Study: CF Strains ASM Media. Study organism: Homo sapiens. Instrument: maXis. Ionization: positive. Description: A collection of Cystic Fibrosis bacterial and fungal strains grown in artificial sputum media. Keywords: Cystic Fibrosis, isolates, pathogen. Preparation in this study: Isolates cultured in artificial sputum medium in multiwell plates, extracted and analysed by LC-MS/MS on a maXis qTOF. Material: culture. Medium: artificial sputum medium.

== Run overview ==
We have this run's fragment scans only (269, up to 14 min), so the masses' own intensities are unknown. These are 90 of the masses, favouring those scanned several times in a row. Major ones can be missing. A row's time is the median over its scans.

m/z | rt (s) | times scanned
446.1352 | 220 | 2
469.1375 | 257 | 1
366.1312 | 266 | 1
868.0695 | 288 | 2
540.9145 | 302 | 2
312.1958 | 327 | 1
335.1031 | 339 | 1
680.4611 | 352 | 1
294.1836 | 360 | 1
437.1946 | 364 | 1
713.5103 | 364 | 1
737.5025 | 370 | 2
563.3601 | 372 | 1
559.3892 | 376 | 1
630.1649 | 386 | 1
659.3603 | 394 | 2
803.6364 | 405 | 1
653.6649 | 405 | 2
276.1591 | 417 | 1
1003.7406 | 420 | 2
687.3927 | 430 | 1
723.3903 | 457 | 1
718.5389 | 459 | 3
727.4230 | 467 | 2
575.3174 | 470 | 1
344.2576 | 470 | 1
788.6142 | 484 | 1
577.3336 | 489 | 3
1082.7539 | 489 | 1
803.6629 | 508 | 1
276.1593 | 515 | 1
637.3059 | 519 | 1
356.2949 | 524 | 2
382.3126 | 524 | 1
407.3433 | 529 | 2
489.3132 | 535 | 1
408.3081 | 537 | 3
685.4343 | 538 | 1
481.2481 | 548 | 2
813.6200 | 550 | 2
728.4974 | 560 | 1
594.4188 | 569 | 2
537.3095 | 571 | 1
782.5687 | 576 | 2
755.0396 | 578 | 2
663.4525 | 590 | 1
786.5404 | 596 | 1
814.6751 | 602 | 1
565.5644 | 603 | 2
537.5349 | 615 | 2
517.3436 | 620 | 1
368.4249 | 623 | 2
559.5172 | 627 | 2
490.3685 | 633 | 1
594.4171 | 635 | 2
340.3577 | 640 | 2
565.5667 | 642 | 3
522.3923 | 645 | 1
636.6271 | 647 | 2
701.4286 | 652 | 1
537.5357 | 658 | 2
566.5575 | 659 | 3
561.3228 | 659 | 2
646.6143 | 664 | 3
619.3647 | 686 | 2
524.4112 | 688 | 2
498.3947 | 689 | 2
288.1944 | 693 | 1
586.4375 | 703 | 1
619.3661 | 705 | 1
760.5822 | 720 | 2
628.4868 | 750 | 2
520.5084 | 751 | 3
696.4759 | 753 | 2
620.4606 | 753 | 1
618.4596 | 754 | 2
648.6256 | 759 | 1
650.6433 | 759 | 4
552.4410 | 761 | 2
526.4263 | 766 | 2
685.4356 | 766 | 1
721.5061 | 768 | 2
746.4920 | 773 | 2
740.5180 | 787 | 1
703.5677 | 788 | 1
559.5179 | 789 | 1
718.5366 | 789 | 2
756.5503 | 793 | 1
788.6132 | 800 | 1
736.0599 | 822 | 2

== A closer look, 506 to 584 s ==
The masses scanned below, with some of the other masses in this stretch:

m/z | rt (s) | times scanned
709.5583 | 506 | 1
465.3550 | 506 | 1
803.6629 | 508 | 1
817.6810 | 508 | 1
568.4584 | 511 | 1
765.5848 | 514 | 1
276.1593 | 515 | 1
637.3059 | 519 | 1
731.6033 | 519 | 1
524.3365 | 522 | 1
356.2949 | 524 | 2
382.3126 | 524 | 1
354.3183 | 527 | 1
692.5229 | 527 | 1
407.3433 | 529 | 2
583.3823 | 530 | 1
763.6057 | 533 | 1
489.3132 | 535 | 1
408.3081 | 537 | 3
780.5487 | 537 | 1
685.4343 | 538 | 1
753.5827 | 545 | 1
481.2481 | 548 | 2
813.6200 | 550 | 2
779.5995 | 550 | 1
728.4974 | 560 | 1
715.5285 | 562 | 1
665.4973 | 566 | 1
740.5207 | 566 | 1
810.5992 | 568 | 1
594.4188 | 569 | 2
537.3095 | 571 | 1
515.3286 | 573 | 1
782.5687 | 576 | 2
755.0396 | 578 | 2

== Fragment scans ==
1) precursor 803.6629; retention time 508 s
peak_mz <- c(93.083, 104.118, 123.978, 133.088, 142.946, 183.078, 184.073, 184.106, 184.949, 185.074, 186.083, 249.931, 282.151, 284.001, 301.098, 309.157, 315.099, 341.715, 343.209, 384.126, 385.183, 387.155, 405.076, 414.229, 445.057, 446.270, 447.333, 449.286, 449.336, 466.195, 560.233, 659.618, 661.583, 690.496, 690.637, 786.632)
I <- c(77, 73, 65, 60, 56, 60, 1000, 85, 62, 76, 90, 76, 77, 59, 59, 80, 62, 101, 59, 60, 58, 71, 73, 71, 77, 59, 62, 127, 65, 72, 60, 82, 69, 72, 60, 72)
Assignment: Tentative composition C45H92N2O7P+.
Peaks: 786.632 C45H89NO7P+ (loss of NH3); 449.336 C24H50O5P+; 309.157 C12H26N2O5P+; 282.151 C18H20NO2+; 184.073 C5H15NO4P+

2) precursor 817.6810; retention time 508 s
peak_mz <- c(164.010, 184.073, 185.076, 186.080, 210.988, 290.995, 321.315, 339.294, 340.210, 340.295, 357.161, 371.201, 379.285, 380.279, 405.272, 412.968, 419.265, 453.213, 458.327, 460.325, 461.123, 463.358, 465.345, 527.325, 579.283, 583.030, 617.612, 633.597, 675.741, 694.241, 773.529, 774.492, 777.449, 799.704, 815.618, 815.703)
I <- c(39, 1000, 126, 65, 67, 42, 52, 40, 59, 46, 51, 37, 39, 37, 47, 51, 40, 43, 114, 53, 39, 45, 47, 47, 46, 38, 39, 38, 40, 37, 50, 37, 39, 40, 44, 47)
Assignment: Tentatively the lipid PC O-38:2 (C46H90NO7P, [M+NH4]+).
Peaks: 465.345 C23H50N2O5P+; 463.358 C25H52O5P+; 321.315 C22H41O+; 184.073 C5H15NO4P+

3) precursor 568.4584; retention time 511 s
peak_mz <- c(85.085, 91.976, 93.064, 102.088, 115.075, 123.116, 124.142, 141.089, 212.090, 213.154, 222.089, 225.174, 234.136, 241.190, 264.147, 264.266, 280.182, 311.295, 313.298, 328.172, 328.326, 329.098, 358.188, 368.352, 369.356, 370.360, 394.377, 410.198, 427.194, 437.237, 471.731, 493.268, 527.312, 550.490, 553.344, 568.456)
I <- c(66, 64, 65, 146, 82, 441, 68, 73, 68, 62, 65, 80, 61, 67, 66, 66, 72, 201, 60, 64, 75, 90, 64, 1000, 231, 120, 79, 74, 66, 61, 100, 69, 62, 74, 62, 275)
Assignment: Tentative composition C33H62NO6+.
Peaks: 568.456 C33H62NO6+ precursor; 368.352 C23H46NO2+; 311.295 C20H39O2+; 264.266 C18H34N+; 212.090 C10H14NO4+; 123.116 C9H15+; 115.075 C6H11O2+

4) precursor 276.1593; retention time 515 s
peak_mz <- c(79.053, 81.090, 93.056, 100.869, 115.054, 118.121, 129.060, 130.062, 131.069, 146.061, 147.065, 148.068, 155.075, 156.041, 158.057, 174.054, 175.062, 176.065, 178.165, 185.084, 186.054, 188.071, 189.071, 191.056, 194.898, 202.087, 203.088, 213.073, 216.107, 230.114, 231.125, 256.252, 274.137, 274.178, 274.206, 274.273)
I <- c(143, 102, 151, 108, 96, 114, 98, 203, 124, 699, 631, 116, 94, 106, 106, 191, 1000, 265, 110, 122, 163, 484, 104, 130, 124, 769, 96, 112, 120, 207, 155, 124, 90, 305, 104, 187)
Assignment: Ion C16H22NO3+, likely [M+H]+ of C16H21NO3; structure open.
Ranked candidates for C16H21NO3 [M+H]+: 10% 3-hydroxy-2-(7-hydroxyheptyl)-1H-quinolin-4-one, OCCCCCCCc1nc2ccccc2c(O)c1O (in silico); 4% CCCC(O)CCCc1nc2ccccc2c(O)c1O (in silico); 86% none of these
Peaks: 202.087 C12H12NO2+ (loss of C4H10O); 188.071 C11H10NO2+ (loss of C5H12O); 174.054 C10H8NO2+; 146.061 C9H8NO+; 115.054 C9H7+; 93.056 C3H9O3+; 79.053 C6H7+

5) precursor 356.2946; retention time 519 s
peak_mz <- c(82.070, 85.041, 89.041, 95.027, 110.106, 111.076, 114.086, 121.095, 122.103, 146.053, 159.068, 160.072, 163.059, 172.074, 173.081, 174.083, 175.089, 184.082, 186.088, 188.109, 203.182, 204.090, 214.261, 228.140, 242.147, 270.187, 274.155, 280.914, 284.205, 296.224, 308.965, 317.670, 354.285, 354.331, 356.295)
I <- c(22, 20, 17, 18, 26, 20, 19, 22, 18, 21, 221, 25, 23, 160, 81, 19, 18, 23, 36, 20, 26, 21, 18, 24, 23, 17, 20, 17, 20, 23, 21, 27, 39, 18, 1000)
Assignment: The ion is C24H38NO+. Class: Quinolines and derivatives.
Peaks: 356.295 C24H38NO+ precursor; 270.187 C18H24NO+ (loss of C6H14); 228.140 C15H18NO+; 172.074 C11H10NO+

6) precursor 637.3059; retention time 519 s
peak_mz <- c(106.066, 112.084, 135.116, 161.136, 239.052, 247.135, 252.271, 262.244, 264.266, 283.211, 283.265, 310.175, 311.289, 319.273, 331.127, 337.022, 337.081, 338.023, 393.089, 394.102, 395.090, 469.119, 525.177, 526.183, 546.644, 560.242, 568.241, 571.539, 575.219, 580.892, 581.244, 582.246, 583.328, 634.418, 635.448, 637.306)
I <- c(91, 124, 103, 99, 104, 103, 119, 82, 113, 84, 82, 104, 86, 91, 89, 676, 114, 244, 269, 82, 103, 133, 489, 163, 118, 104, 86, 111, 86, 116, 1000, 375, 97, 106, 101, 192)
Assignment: Precursor loses C4H8 to 581.244. Small ions: 106.066 C7H8N+.

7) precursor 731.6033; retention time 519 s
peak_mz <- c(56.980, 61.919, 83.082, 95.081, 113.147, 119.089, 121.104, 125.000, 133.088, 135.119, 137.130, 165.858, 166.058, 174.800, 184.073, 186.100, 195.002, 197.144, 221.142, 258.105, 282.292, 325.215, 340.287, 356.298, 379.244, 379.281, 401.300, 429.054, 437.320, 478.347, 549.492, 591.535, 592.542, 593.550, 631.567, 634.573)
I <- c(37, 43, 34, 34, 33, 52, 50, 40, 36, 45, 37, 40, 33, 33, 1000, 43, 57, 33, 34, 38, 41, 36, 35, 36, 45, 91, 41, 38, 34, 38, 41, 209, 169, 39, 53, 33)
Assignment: Level 3: SM 36:1;O2 | C41H83N2O6P | [M+H]+. Only the total of carbons and double bonds is known.
Peaks: 592.542 C34H75NO4P+; 184.073 C5H15NO4P+

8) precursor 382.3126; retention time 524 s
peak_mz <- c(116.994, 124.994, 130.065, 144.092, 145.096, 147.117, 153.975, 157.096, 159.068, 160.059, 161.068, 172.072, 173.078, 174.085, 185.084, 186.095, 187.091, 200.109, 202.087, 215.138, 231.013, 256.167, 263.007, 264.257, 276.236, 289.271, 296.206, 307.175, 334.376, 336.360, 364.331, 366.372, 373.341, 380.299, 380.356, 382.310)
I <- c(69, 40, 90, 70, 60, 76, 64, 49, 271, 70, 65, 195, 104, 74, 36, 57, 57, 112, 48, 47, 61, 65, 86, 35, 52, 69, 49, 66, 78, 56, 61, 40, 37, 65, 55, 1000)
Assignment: The ion is C26H40NO+. This scan alone may not settle the call.

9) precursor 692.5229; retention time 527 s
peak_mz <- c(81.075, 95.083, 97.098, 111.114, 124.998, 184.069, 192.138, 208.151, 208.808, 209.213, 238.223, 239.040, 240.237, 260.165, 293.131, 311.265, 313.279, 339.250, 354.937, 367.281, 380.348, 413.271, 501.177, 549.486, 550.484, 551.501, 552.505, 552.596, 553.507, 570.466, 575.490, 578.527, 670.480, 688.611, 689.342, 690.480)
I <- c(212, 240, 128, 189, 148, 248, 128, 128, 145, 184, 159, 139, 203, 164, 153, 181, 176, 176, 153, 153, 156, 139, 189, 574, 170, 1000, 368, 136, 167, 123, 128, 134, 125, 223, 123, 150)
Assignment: The ion is C37H75NO8P+.

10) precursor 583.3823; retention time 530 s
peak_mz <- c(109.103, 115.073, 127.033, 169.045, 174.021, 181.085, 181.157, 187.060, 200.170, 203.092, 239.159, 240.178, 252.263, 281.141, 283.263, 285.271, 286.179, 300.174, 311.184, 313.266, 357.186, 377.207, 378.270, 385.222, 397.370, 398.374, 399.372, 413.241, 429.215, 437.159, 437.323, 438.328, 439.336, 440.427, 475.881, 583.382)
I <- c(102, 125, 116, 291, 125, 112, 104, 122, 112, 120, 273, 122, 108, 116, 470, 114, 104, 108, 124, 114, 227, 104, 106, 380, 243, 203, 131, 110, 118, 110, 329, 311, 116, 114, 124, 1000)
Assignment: Precursor loses C6H10O4 to 437.323. Small ions: 109.103 C8H13+.

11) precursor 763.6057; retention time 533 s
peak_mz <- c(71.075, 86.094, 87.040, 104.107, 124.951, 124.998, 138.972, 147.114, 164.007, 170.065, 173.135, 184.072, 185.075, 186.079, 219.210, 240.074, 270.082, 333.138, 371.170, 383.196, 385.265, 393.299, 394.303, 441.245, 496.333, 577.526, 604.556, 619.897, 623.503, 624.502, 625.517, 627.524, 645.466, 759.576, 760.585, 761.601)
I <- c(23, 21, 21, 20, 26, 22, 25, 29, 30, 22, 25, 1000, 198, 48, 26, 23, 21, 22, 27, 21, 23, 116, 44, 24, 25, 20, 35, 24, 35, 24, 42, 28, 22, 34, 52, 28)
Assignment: Tentative composition C42H85NO8P+. What was isolated is the M+1 isotope of that ion.

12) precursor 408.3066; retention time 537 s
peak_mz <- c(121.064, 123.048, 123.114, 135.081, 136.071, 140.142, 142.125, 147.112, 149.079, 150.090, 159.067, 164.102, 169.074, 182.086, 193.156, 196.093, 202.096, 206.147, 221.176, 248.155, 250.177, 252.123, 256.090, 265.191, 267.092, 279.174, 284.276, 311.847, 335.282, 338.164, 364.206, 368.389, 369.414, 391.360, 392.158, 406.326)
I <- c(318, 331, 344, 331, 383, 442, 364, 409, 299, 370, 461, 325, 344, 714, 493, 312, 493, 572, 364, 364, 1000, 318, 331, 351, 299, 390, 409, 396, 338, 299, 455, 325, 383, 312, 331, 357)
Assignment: Small ions: 147.112 C6H15N2O2+, 135.081 C9H11O+.

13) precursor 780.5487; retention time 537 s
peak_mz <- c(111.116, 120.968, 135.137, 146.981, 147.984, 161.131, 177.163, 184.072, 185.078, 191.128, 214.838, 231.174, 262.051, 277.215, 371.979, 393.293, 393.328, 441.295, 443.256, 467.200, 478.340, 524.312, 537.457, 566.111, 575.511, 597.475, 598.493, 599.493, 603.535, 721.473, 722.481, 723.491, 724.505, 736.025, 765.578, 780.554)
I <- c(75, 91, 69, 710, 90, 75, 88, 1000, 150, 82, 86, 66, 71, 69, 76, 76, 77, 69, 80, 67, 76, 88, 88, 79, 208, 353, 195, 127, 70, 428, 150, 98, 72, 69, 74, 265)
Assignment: Probably PC 36:5, C44H78NO8P, as [M+H]+.

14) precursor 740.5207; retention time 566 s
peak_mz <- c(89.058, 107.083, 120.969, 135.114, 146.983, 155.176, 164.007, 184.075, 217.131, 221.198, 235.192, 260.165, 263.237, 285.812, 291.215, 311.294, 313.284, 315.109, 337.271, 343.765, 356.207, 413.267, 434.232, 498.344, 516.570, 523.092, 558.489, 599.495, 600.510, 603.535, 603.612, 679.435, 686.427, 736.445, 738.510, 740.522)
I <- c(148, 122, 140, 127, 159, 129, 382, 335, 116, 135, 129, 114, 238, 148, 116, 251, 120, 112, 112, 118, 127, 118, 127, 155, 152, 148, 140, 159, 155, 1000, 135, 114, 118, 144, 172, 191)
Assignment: Tentative composition C41H75NO8P+. This scan alone may not settle the call.
Peaks: 740.522 C41H75NO8P+ precursor; 603.535 C39H71O4+; 600.510 C35H71NO4P+; 558.489 C36H64NO3+; 434.232 C20H37NO7P+; 413.267 C19H42O7P+; 311.294 C20H39O2+; 291.215 C15H31O5+; 263.237 C18H31O+; 260.165 C16H22NO2+; 146.983 C4H4O4P+; 120.969 C2H2O4P+

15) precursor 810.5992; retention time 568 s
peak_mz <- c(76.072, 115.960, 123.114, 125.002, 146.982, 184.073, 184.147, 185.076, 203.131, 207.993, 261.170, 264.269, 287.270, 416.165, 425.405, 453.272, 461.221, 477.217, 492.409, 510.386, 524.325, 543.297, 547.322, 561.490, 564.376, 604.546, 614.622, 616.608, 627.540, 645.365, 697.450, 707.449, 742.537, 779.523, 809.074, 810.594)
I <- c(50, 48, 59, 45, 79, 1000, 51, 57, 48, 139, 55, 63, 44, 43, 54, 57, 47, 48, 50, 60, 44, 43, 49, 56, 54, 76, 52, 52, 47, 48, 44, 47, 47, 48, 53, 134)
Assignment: Probably PC 38:4, C46H84NO8P, as [M+H]+.
Peaks: 810.594 C46H85NO8P+ precursor; 742.537 C41H77NO8P+ (loss of C5H8); 627.540 C41H71O4+; 614.622 C42H80NO+; 561.490 C36H65O4+; 264.269 C18H34N+; 261.170 C13H25O5+; 184.073 C5H15NO4P+

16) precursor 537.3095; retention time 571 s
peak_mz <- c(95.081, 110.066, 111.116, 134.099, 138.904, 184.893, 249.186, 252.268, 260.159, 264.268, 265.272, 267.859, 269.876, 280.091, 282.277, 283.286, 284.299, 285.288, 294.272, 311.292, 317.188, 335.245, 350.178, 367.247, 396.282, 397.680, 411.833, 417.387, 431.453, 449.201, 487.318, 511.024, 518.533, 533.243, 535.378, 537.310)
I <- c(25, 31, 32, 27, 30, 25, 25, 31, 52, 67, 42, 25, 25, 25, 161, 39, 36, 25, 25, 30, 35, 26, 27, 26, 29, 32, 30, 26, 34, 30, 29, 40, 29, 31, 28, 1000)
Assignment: Tentative composition C31H47NaO4P+. Another ion of the same compound would help confirm this.

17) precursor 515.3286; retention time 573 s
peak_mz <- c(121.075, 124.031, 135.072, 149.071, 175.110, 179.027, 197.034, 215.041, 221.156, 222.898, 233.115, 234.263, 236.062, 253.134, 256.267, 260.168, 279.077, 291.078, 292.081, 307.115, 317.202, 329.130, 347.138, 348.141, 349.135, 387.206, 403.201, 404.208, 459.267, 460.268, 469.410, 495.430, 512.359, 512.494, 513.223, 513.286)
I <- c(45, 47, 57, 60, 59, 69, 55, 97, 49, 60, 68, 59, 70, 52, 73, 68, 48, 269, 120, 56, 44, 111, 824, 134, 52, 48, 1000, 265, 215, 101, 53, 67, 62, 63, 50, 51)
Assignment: Ion C31H48O4P+, likely [M+H]+ of C31H47O4P; structure open.
Ranked candidates for C31H47O4P [M+H]+: 6% CC(=O)CP(=O)(Oc1ccc(C(C)(C)C)cc1C(C)(C)C)Oc1ccc(C(C)(C)C)cc1C(C)(C)C (in silico); 6% CC(C)(C)c1cc2c(c(C(C)(C)C)c1)OP(=O)(O)Oc1c(cc(C(C)(C)C)cc1C(C)(C)C)CCC2; 88% none of these
Peaks: 459.267 C27H40O4P+ (loss of C4H8); 403.201 C23H32O4P+; 387.206 C23H32O3P+; 347.138 C19H24O4P+; 329.130 C19H22O3P+; 291.078 C15H16O4P+; 279.077 C14H16O4P+

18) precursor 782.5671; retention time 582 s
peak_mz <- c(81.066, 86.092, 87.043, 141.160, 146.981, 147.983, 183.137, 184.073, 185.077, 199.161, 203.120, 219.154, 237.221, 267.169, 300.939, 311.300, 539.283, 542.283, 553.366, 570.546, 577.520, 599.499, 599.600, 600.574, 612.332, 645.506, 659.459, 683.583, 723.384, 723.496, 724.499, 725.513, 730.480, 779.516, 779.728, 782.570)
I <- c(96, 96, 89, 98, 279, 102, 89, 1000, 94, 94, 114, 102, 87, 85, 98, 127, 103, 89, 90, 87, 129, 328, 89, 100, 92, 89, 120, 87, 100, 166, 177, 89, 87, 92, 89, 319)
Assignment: Tentative composition C42H82NNaO8P+. Class: Glycerophospholipids.
Peaks: 782.570 C42H82NNaO8P+ precursor; 725.513 C39H75NaO8P+ (loss of C3H7N); 723.496 C39H73NaO8P+ (loss of C3H9N); 659.459 C34H69NaO8P+; 570.546 C35H72NO4+; 553.366 C29H55NaO6P+; 542.283 C25H46NNaO8P+; 237.221 C16H29O+; 146.981 C2H5NaO4P+; 87.043 C4H7O2+

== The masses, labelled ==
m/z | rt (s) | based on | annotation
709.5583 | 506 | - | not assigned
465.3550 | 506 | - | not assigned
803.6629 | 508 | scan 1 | tentatively C45H92N2O7P+
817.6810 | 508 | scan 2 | tentatively PC O-38:2, C46H90NO7P [M+NH4]+
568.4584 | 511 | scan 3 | tentatively C33H62NO6+
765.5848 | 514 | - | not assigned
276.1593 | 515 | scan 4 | probably C16H21NO3 [M+H]+
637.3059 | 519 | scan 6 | not assigned
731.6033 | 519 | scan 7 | SM 36:1;O2, C41H83N2O6P [M+H]+
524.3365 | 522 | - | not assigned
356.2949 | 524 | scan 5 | C24H38NO+
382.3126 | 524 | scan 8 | probably C26H40NO+
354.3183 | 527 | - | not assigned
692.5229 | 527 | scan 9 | probably C37H75NO8P+
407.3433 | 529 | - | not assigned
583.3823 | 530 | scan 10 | not assigned
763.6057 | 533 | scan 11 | perhaps an isotope peak of C42H85NO8P+
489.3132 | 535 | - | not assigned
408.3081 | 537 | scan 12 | not assigned
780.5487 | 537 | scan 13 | likely PC 36:5, C44H78NO8P [M+H]+
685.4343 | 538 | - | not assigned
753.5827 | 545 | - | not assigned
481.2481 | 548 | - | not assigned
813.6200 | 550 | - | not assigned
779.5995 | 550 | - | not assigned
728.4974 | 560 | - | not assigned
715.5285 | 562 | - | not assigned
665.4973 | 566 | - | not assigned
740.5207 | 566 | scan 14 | tentatively C41H75NO8P+
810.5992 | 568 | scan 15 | likely PC 38:4, C46H84NO8P [M+H]+
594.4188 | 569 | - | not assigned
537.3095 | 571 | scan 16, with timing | probably [M+Na]+ of the molecule that gives 515.3286 (C31H47O4P)
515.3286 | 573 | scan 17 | probably C31H47O4P [M+H]+
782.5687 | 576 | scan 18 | tentatively C42H82NNaO8P+
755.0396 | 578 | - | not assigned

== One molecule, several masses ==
- At 573 s, 2 masses probably come from one molecule, C31H47O4P: 515.3286 [M+H]+ and 537.3095 [M+Na]+.